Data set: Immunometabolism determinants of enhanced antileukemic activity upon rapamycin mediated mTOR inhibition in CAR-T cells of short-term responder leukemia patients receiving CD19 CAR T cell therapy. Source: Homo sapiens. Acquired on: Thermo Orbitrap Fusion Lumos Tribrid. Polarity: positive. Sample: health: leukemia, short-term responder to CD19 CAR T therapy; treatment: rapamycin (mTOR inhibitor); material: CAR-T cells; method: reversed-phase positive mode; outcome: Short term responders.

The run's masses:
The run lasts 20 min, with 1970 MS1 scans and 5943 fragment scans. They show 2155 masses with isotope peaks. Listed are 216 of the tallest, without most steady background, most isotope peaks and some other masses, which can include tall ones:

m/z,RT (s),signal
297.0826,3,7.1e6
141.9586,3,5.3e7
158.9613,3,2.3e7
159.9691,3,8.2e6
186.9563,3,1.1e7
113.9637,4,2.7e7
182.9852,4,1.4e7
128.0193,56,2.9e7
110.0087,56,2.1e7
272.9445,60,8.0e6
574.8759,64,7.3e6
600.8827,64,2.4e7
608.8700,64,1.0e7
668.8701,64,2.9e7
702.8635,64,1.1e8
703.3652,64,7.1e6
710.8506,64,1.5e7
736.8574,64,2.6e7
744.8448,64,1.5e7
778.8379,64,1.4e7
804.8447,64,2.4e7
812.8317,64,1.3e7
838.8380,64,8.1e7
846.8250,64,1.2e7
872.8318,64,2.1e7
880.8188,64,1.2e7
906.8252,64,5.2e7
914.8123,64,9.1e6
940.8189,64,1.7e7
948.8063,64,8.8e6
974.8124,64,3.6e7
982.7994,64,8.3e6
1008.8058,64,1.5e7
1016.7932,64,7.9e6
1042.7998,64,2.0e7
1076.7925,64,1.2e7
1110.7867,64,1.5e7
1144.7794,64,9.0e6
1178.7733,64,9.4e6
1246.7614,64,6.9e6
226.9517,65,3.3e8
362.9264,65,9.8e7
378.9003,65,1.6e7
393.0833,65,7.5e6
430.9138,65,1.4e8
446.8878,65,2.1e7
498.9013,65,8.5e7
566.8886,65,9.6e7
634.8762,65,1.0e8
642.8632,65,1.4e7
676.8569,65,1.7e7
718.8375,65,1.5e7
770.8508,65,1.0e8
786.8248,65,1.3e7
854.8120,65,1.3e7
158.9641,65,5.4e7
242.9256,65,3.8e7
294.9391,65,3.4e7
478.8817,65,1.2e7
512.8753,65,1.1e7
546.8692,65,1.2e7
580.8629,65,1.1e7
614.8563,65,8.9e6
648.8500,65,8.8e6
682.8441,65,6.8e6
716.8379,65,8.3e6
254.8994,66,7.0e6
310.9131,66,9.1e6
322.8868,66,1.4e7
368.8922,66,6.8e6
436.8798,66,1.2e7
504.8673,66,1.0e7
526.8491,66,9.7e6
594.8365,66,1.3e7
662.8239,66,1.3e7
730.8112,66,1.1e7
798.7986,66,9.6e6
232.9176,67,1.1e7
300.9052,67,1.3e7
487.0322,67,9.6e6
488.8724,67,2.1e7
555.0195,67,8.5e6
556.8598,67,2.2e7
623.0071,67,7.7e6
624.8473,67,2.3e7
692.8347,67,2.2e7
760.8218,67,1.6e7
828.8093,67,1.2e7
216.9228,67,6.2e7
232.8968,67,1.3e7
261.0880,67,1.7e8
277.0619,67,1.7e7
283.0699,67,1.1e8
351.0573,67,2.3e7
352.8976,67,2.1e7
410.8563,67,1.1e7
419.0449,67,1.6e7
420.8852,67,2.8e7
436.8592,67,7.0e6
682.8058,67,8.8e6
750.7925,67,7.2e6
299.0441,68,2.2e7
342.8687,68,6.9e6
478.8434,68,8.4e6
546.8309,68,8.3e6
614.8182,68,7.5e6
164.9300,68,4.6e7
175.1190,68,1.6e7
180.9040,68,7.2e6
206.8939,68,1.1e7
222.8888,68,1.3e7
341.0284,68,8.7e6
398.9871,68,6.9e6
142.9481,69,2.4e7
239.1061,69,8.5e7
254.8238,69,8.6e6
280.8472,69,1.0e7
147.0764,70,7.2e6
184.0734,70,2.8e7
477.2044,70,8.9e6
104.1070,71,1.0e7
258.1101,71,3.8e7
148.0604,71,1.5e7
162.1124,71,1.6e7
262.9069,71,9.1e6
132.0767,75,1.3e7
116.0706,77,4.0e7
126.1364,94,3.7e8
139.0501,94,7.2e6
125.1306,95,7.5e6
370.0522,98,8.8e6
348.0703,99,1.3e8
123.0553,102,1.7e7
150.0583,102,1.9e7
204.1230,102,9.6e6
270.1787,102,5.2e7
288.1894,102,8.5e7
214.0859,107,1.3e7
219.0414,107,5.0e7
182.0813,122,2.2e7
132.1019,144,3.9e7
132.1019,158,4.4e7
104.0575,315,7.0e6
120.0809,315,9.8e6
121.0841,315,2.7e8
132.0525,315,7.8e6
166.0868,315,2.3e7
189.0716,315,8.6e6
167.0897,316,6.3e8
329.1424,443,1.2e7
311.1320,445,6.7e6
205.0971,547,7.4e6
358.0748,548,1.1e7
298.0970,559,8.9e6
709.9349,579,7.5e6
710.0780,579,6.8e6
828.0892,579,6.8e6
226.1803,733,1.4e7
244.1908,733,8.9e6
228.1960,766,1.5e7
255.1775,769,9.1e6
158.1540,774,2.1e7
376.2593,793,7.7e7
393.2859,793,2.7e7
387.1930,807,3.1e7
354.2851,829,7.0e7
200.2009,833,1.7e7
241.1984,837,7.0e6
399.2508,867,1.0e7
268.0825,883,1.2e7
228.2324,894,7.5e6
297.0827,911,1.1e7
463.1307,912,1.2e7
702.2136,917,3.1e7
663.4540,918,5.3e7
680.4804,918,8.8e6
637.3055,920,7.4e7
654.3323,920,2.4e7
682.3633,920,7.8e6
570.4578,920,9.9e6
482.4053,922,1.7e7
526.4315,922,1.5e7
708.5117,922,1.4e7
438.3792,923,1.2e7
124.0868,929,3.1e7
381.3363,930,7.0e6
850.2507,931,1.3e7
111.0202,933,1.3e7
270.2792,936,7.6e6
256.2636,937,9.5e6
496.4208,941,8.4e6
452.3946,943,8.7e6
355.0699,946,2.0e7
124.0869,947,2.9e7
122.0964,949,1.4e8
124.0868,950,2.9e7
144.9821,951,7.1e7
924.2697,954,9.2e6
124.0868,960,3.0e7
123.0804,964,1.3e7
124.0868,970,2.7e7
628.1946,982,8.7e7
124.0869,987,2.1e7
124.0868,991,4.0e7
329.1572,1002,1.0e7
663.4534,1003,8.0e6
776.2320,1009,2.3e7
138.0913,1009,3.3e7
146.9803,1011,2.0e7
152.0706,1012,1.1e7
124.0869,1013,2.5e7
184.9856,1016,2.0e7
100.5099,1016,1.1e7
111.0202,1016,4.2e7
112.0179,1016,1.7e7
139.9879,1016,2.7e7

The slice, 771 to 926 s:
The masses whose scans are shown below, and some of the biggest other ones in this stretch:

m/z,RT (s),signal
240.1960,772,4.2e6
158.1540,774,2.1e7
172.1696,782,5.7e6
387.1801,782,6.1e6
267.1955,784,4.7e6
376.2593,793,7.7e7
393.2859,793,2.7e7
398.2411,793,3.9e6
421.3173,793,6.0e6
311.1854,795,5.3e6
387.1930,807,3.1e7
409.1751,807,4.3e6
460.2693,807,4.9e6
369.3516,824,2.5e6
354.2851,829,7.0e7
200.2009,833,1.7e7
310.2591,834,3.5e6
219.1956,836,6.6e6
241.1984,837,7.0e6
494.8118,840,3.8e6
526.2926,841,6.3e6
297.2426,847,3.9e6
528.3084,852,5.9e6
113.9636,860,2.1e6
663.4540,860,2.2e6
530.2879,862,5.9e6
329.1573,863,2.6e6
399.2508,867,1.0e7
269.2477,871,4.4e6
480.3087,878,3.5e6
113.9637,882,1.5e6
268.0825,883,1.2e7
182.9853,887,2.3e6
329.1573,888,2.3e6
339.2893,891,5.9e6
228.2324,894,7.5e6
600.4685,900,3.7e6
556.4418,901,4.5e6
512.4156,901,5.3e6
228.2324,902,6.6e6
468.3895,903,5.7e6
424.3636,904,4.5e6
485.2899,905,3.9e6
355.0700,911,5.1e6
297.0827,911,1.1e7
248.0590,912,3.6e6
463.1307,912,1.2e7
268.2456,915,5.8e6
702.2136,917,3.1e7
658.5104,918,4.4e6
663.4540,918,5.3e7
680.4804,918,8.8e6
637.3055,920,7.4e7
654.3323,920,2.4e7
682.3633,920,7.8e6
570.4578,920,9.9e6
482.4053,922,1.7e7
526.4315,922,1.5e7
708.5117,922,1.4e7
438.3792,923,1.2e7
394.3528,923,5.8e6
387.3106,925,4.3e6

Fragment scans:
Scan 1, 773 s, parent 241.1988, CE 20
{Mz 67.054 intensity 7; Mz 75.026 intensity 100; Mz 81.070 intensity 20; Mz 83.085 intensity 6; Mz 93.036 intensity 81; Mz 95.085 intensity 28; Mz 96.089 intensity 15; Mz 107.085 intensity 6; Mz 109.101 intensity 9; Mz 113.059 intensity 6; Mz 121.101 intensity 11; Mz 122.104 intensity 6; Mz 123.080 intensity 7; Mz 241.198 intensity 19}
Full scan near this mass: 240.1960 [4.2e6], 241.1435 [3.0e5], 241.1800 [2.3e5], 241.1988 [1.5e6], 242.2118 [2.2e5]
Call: Composition C14H26NO2+; not identified further. The selected precursor is its M+1 isotope peak.

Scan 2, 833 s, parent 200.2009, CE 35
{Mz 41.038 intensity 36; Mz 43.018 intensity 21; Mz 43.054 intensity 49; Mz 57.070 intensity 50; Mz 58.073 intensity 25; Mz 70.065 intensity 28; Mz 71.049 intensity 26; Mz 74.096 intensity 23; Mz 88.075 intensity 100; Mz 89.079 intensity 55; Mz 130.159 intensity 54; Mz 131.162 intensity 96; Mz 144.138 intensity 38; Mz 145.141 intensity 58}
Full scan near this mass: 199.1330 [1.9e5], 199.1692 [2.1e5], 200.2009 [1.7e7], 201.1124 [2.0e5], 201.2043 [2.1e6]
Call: C12H26NO+; most likely C12H25NO as [M+H]+. No structure assigned.
Assigned peaks:
  41.038 = C3H5+ (loss of C9H21NO)
  43.018 = C2H3O+ (loss of C10H23N)
  43.054 = C3H7+ (loss of C9H19NO)
  57.070 = C4H9+ (loss of C8H17NO)
  70.065 = C4H8N+ (loss of C8H18O)
  71.049 = C4H7O+ (loss of C8H19N)
  74.096 = C4H12N+ (loss of C8H14O)
  88.075 = C4H10NO+ (loss of C8H16)
  130.159 = C8H20N+ (loss of C4H6O)
  144.138 = C8H18NO+ (loss of C4H8)
Structure candidates for C12H25NO [M+H]+, most likely first:
  N,N-dibutylbutanamide, CCCCN(CCCC)C(=O)CCC (32%)
  other (68%)

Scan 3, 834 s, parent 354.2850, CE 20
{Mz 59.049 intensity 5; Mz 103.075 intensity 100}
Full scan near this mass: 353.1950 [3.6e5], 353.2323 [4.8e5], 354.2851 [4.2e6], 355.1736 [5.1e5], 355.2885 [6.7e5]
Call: C17H40NO6+; most likely C17H36O6 as [M+NH4]+. No structure assigned.
Assigned peaks:
  59.049 = C3H7O+
  103.075 = C5H11O2+
Structure candidates for C17H36O6 [M+NH4]+, most likely first:
  CCCCOCCOCCOCOCCOCCOCCCC (42%)
  other (58%)

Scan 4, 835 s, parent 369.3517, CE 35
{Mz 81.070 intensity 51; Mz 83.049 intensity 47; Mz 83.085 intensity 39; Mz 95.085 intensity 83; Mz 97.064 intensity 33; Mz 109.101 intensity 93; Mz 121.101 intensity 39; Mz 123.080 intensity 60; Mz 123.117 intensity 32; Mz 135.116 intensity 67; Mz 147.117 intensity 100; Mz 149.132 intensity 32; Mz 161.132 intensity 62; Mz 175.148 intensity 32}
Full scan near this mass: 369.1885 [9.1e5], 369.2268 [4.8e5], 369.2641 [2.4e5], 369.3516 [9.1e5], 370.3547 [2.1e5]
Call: Composition C27H45+; not identified further. Likely class: Steroids and steroid derivatives.
Assigned peaks:
  81.070 = C6H9+
  83.085 = C6H11+
  95.085 = C7H11+
  109.101 = C8H13+
  121.101 = C9H13+
  123.117 = C9H15+
  135.116 = C10H15+
  147.117 = C11H15+
  149.132 = C11H17+
  161.132 = C12H17+
  175.148 = C13H19+ (loss of C14H26)

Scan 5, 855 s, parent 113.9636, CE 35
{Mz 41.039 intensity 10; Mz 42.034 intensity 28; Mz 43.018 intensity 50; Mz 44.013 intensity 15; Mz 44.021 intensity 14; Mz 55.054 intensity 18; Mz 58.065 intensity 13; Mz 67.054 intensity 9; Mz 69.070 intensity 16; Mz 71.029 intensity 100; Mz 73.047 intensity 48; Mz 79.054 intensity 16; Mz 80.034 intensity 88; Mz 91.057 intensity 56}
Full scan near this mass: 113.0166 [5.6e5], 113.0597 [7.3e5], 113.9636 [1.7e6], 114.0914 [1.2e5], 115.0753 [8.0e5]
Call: No confident match or formula.

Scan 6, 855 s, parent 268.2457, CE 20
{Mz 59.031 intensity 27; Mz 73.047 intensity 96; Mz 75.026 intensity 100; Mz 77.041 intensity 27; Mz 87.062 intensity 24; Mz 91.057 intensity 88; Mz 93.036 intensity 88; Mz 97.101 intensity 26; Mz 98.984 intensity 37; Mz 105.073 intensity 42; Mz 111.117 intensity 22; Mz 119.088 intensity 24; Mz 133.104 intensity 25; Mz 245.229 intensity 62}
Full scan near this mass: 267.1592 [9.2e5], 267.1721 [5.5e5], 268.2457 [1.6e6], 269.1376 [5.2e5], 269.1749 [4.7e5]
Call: Unassigned.

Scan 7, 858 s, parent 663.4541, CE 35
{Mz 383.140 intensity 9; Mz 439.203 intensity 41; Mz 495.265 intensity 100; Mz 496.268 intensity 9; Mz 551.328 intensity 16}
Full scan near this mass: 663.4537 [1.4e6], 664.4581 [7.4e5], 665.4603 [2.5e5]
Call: Likely Tris(2,4-di-tert-butylphenyl)phosphate, CC(C)(C)c1ccc(OP(=O)(Oc2ccc(C(C)(C)C)cc2C(C)(C)C)Oc2ccc(C(C)(C)C)cc2C(C)(C)C)c(C(C)(C)C)c1 or a close isomer (C42H63O4P, [M+H]+).
Assigned peaks:
  383.140 = C22H24O4P+
  439.203 = C26H32O4P+
  495.265 = C30H40O4P+ (loss of C12H24)
  551.328 = C34H48O4P+ (loss of C8H16)
Structure candidates for C42H63O4P [M+H]+, most likely first:
  Tris(2,4-di-tert-butylphenyl)phosphate, CC(C)(C)c1ccc(OP(=O)(Oc2ccc(C(C)(C)C)cc2C(C)(C)C)Oc2ccc(C(C)(C)C)cc2C(C)(C)C)c(C(C)(C)C)c1 (41%)
  tris(3,5-ditert-butylphenyl) phosphate, CC(C)(C)c1cc(OP(=O)(Oc2cc(C(C)(C)C)cc(C(C)(C)C)c2)Oc2cc(C(C)(C)C)cc(C(C)(C)C)c2)cc(C(C)(C)C)c1 (3%)
  other (56%)

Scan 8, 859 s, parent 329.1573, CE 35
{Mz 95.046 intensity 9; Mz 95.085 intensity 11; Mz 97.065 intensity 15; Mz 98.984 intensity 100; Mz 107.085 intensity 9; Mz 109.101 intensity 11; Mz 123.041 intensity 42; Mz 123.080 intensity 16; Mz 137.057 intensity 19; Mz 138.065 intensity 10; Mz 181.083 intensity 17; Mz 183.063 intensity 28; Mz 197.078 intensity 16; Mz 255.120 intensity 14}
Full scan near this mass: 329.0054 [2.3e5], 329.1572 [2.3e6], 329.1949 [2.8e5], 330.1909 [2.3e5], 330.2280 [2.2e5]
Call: C14H26NaO7+; most likely C14H26O7 as [M+Na]+. No structure assigned. This scan alone may not settle the call.
Assigned peaks:
  95.046 = C4H8NaO+
  95.085 = C7H11+
  97.065 = C6H9O+
  107.085 = C8H11+
  109.101 = C8H13+
  123.041 = C5H8NaO2+
  123.080 = C8H11O+
  137.057 = C6H10NaO2+ (loss of C8H16O5)
  181.083 = C8H14NaO3+ (loss of C6H12O4)
  183.063 = C7H12NaO4+ (loss of C7H14O3)
  197.078 = C8H14NaO4+ (loss of C6H12O3)
  255.120 = C11H20NaO5+ (loss of C3H6O2)

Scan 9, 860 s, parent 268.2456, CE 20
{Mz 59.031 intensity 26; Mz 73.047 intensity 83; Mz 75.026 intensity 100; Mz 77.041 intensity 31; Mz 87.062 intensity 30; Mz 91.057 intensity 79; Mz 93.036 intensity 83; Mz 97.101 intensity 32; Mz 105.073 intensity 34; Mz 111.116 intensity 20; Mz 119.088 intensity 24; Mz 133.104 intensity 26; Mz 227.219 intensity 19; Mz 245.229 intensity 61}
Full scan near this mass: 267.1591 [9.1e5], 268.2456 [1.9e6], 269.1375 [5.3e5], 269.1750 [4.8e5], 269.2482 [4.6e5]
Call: Unassigned.

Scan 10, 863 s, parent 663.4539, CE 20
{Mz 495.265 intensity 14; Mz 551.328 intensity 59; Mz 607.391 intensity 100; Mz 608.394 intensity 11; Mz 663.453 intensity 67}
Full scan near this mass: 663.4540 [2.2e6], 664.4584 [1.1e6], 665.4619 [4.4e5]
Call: Likely Tris(2,4-di-tert-butylphenyl)phosphate, CC(C)(C)c1ccc(OP(=O)(Oc2ccc(C(C)(C)C)cc2C(C)(C)C)Oc2ccc(C(C)(C)C)cc2C(C)(C)C)c(C(C)(C)C)c1 (C42H63O4P, [M+H]+).
Assigned peaks:
  495.265 = C30H40O4P+ (loss of C12H24)
  551.328 = C34H48O4P+ (loss of C8H16)
  607.391 = C38H56O4P+ (loss of C4H8)
  663.453 = C42H64O4P+ precursor
Structure candidates for C42H63O4P [M+H]+, most likely first:
  Tris(2,4-di-tert-butylphenyl)phosphate, CC(C)(C)c1ccc(OP(=O)(Oc2ccc(C(C)(C)C)cc2C(C)(C)C)Oc2ccc(C(C)(C)C)cc2C(C)(C)C)c(C(C)(C)C)c1 (77%)
  other (23%)

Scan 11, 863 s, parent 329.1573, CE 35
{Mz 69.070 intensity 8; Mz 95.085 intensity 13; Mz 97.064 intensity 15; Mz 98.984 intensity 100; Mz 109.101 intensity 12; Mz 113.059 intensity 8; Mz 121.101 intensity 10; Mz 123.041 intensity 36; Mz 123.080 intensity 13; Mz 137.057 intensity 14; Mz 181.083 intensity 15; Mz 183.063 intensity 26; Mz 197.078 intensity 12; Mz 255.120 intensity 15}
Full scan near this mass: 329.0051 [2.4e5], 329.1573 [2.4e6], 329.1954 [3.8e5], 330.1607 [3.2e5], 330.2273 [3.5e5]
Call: C14H26NaO7+; most likely C14H26O7 as [M+Na]+. No structure assigned. This scan alone may not settle the call.
Assigned peaks:
  69.070 = C5H9+
  95.085 = C7H11+
  97.064 = C6H9O+
  109.101 = C8H13+
  113.059 = C6H9O2+
  121.101 = C9H13+
  123.041 = C5H8NaO2+
  123.080 = C8H11O+
  137.057 = C6H10NaO2+ (loss of C8H16O5)
  181.083 = C8H14NaO3+ (loss of C6H12O4)
  183.063 = C7H12NaO4+ (loss of C7H14O3)
  197.078 = C8H14NaO4+ (loss of C6H12O3)
  255.120 = C11H20NaO5+ (loss of C3H6O2)

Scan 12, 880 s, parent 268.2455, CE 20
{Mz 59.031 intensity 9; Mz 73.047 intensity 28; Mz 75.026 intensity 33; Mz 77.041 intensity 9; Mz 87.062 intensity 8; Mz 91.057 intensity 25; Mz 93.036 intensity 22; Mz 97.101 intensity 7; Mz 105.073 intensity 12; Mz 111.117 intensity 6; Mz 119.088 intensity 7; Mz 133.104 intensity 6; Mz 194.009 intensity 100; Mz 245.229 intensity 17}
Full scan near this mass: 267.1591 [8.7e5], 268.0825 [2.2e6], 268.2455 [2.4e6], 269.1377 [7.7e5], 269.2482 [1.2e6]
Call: No annotation.

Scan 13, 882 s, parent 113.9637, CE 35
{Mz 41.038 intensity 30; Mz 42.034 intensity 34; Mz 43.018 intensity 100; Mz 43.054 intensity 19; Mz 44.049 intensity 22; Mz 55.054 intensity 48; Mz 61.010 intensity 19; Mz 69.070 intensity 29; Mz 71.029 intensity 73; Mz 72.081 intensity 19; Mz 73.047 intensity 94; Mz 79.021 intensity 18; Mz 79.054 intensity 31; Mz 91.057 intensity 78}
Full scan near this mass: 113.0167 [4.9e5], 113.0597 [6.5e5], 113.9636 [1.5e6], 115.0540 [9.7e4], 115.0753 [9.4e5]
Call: Unassigned.

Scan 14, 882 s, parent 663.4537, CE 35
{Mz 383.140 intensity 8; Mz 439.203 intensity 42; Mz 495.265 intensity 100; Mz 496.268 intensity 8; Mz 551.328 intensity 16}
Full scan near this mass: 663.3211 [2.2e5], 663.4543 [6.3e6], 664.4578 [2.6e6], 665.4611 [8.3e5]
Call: Likely Tris(2,4-di-tert-butylphenyl)phosphate, CC(C)(C)c1ccc(OP(=O)(Oc2ccc(C(C)(C)C)cc2C(C)(C)C)Oc2ccc(C(C)(C)C)cc2C(C)(C)C)c(C(C)(C)C)c1 (C42H63O4P, [M+H]+).
Assigned peaks:
  383.140 = C22H24O4P+
  439.203 = C26H32O4P+
  495.265 = C30H40O4P+ (loss of C12H24)
  551.328 = C34H48O4P+ (loss of C8H16)
Structure candidates for C42H63O4P [M+H]+, most likely first:
  Tris(2,4-di-tert-butylphenyl)phosphate, CC(C)(C)c1ccc(OP(=O)(Oc2ccc(C(C)(C)C)cc2C(C)(C)C)Oc2ccc(C(C)(C)C)cc2C(C)(C)C)c(C(C)(C)C)c1 (82%)
  other (18%)

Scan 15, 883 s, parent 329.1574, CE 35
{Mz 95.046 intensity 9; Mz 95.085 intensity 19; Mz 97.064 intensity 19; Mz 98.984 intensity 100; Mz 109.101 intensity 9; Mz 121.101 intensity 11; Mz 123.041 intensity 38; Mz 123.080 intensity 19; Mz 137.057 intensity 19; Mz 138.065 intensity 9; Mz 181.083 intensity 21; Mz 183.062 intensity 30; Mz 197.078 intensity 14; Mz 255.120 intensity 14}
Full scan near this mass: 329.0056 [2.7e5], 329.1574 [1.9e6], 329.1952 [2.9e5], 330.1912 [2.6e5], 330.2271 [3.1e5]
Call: C14H26NaO7+; most likely C14H26O7 as [M+Na]+. No structure assigned. This scan alone may not settle the call.
Assigned peaks:
  95.046 = C4H8NaO+
  95.085 = C7H11+
  97.064 = C6H9O+
  109.101 = C8H13+
  121.101 = C9H13+
  123.041 = C5H8NaO2+
  123.080 = C8H11O+
  137.057 = C6H10NaO2+ (loss of C8H16O5)
  181.083 = C8H14NaO3+ (loss of C6H12O4)
  183.062 = C7H12NaO4+ (loss of C7H14O3)
  197.078 = C8H14NaO4+ (loss of C6H12O3)
  255.120 = C11H20NaO5+ (loss of C3H6O2)

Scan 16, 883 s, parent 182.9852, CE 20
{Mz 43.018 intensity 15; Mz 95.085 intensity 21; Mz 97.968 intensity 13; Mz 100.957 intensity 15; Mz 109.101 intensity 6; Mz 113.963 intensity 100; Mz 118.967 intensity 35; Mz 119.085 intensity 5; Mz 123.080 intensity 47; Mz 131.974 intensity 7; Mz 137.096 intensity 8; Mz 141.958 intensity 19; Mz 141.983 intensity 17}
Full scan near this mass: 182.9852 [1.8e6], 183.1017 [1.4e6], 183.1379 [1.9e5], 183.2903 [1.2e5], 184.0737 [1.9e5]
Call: Reads as inorganic or metal-containing ion.

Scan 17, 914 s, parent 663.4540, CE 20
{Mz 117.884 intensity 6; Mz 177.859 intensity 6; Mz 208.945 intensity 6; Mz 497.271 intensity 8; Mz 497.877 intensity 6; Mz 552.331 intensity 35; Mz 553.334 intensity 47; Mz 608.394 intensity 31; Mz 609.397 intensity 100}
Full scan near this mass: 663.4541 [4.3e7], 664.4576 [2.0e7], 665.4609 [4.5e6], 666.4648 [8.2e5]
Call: Tentative composition C42H64O4P+. This scan alone may not settle the call. Much of the strong signal is not assigned to this ion.

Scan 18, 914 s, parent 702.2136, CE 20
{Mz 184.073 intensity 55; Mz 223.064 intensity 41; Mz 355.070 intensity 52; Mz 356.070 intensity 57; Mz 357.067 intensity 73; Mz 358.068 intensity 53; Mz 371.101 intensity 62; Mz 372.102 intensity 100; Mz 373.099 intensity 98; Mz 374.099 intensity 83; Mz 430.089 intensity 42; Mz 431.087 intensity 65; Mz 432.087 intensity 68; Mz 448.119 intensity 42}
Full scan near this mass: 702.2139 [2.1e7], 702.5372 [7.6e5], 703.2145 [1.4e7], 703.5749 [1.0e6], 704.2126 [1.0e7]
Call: Reads as siloxane background ion. This scan alone may not settle the call.

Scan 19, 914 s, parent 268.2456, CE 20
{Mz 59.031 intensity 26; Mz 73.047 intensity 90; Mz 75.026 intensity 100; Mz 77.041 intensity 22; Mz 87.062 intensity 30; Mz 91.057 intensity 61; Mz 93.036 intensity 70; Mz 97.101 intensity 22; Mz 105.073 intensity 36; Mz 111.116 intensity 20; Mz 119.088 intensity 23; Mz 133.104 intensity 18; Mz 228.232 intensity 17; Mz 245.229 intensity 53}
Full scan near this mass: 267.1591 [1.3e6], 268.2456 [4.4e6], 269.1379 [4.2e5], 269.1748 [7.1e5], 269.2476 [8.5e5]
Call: No confident match or formula.

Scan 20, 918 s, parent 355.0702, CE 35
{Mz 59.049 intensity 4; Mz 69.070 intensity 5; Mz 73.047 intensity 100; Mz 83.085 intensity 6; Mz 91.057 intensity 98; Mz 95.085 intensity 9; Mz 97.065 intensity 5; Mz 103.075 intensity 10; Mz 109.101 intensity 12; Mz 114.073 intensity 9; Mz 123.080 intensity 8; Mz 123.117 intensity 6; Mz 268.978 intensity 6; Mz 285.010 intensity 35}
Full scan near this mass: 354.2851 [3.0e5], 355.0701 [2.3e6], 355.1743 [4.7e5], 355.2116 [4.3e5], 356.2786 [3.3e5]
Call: Reads as siloxane background ion.

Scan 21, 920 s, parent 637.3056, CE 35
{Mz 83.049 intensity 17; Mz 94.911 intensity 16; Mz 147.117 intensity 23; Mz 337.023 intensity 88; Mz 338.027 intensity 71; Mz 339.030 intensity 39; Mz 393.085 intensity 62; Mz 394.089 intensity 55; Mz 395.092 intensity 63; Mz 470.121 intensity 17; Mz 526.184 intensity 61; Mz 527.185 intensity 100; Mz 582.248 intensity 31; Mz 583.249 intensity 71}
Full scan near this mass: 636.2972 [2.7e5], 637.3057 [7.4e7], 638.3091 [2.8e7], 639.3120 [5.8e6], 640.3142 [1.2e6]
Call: Small ions: 147.117 C11H15+, 83.049 C5H7O+.

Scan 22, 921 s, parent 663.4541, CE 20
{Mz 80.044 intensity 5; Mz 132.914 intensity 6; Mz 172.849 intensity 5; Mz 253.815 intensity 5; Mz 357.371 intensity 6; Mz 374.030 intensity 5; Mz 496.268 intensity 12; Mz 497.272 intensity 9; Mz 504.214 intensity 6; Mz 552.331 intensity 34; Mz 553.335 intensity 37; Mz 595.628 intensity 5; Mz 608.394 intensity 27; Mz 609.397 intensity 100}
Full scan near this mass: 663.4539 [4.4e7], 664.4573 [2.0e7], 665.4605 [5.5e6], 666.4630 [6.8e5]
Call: Composition C42H64O4P+; not identified further. This scan alone may not settle the call. Much of the strong signal is not assigned to this ion.

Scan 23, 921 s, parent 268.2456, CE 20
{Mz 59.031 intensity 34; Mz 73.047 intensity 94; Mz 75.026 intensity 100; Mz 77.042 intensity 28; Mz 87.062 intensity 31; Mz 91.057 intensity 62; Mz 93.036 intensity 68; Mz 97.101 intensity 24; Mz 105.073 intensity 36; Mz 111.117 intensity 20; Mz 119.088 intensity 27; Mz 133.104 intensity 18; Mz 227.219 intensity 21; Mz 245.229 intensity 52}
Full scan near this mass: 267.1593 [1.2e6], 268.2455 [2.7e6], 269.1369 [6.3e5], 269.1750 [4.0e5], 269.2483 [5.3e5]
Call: Unassigned.

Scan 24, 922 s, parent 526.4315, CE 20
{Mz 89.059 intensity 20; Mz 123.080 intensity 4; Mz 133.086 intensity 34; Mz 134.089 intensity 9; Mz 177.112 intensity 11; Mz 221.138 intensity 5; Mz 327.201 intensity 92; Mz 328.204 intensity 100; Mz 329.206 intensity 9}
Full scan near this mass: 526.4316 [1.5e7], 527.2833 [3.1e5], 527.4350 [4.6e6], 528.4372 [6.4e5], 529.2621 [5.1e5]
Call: C27H60NO8+; most likely C27H56O8 as [M+NH4]+. No structure assigned.
Assigned peaks:
  123.080 = C8H11O+
  327.201 = C14H31O8+ (loss of C13H29N)
Structure candidates for C27H56O8 [M+NH4]+, most likely first:
  CCCCCCCCCCCCCOCCOCCOCCOCCOCCOCCOCCO (18%)
  CCCCCCCCCCCC(C)OCCOCCOCCOCCOCCOCCOCCO (in silico) (6%)
  other (76%)

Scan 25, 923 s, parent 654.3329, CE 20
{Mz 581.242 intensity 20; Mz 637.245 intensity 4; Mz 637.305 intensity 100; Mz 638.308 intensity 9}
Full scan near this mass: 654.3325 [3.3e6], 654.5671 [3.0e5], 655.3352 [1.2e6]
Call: Tentative formulas, best first: C42H44N3O4+, score 0.68. The first would be C42H40N2O4 as [M+NH4]+. If C42H44N3O4+: assigned product ions: 637.305 C42H41N2O4+, 581.242 C38H33N2O4+. Precursor loses NH3 to 637.305.

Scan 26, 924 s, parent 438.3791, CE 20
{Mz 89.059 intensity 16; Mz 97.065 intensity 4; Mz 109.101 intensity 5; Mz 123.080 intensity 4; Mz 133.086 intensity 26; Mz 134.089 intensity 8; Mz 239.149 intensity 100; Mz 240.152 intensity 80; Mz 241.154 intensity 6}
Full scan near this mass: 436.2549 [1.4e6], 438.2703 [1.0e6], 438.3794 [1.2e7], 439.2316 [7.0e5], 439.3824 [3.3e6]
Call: C23H52NO6+; most likely C23H48O6 as [M+NH4]+. No structure assigned.
Assigned peaks:
  97.065 = C6H9O+
  109.101 = C8H13+
  123.080 = C8H11O+
  239.149 = C10H23O6+ (loss of C13H29N)
Structure candidates for C23H48O6 [M+NH4]+, most likely first:
  2-[2-[2-[2-(2-tridecoxyethoxy)ethoxy]ethoxy]ethoxy]ethanol, CCCCCCCCCCCCCOCCOCCOCCOCCOCCO (16%)
  CCCCCCCCCCCC(C)OCCOCCOCCOCCOCCO (in silico) (12%)
  other (72%)

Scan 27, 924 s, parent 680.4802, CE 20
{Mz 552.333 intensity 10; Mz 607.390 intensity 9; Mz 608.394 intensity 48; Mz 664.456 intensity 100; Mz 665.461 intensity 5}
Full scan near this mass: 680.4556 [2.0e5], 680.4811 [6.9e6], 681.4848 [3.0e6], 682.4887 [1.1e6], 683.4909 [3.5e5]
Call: This mass peaks at the same time as that of scan 14, and the two masses fit one molecule, C42H63O4P, as [M+H]+ there and [M+NH4]+ here. So this ion is probably C42H67NO4P+.

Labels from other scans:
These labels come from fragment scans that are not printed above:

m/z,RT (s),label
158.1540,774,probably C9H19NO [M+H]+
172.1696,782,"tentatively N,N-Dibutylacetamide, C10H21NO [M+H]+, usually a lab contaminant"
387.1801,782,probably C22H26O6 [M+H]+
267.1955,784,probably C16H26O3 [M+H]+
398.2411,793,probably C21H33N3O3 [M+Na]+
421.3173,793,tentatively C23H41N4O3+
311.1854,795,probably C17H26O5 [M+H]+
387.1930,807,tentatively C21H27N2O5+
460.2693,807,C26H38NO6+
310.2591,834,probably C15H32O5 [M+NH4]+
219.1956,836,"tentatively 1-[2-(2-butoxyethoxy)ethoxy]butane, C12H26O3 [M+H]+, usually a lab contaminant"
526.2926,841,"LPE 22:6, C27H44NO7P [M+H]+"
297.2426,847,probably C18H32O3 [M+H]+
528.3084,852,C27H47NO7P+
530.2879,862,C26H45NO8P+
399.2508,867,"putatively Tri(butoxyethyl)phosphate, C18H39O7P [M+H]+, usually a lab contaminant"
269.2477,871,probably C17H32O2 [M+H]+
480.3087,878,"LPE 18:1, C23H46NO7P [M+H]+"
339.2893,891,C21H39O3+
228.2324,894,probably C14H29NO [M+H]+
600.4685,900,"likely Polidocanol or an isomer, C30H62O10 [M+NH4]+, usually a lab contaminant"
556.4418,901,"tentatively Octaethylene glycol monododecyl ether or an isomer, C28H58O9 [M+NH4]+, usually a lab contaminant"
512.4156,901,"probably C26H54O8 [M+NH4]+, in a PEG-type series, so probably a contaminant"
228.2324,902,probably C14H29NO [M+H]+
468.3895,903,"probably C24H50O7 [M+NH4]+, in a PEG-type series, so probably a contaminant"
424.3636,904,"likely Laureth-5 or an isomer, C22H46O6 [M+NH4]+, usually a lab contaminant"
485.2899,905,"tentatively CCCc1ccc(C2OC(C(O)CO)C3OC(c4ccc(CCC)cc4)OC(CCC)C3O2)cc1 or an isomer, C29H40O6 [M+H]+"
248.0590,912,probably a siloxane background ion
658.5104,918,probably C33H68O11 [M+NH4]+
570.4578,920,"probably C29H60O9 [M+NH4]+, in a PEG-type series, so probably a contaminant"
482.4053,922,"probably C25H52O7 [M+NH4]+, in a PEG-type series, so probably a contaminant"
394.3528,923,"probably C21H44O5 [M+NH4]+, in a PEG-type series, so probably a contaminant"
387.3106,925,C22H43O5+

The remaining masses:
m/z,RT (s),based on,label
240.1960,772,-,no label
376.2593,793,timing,probably [M+H]+ of the molecule that gives 398.2411 (C21H33N3O3)
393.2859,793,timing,probably [M+NH4]+ of the molecule that gives 398.2411 (C21H33N3O3)
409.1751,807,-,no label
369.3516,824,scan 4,C27H45+
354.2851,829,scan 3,probably C17H36O6 [M+NH4]+
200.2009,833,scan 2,probably C12H25NO [M+H]+
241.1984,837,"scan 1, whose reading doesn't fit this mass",no label
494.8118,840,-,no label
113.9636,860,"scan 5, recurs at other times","no label (perhaps background, or a peak's tail)"
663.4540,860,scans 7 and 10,"likely Tris(2,4-di-tert-butylphenyl)phosphate or an isomer, C42H63O4P [M+H]+, usually a lab contaminant"
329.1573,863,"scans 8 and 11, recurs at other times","probably C14H26O7 [M+Na]+ (perhaps background, or a peak's tail)"
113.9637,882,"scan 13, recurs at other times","no label (perhaps background, or a peak's tail)"
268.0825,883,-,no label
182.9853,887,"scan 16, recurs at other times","probably an inorganic or metal-containing ion (perhaps background, or a peak's tail)"
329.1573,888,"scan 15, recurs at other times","probably C14H26O7 [M+Na]+ (perhaps background, or a peak's tail)"
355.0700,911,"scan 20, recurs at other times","probably a siloxane background ion (perhaps background, or a peak's tail)"
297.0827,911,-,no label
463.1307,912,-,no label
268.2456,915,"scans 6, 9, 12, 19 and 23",no label
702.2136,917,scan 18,probably a siloxane background ion
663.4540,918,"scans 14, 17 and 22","likely Tris(2,4-di-tert-butylphenyl)phosphate, C42H63O4P [M+H]+, usually a lab contaminant"
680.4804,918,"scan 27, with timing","probably [M+NH4]+ of the molecule that gives 663.4540 (likely Tris(2,4-di-tert-butylphenyl)phosphate), usually a lab contaminant"
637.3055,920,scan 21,no label
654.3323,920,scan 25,no label
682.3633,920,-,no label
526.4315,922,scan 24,"probably C27H56O8 [M+NH4]+, in a PEG-type series, so probably a contaminant"
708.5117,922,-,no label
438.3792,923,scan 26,"probably C23H48O6 [M+NH4]+, in a PEG-type series, so probably a contaminant"

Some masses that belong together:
- At 793 s, 3 masses probably come from one molecule, C21H33N3O3: 398.2411 [M+Na]+, 376.2593 [M+H]+ and 393.2859 [M+NH4]+.
- At 918 s, 2 masses probably come from one molecule, likely Tris(2,4-di-tert-butylphenyl)phosphate (C42H63O4P), usually a lab contaminant: 663.4540 [M+H]+ and 680.4804 [M+NH4]+.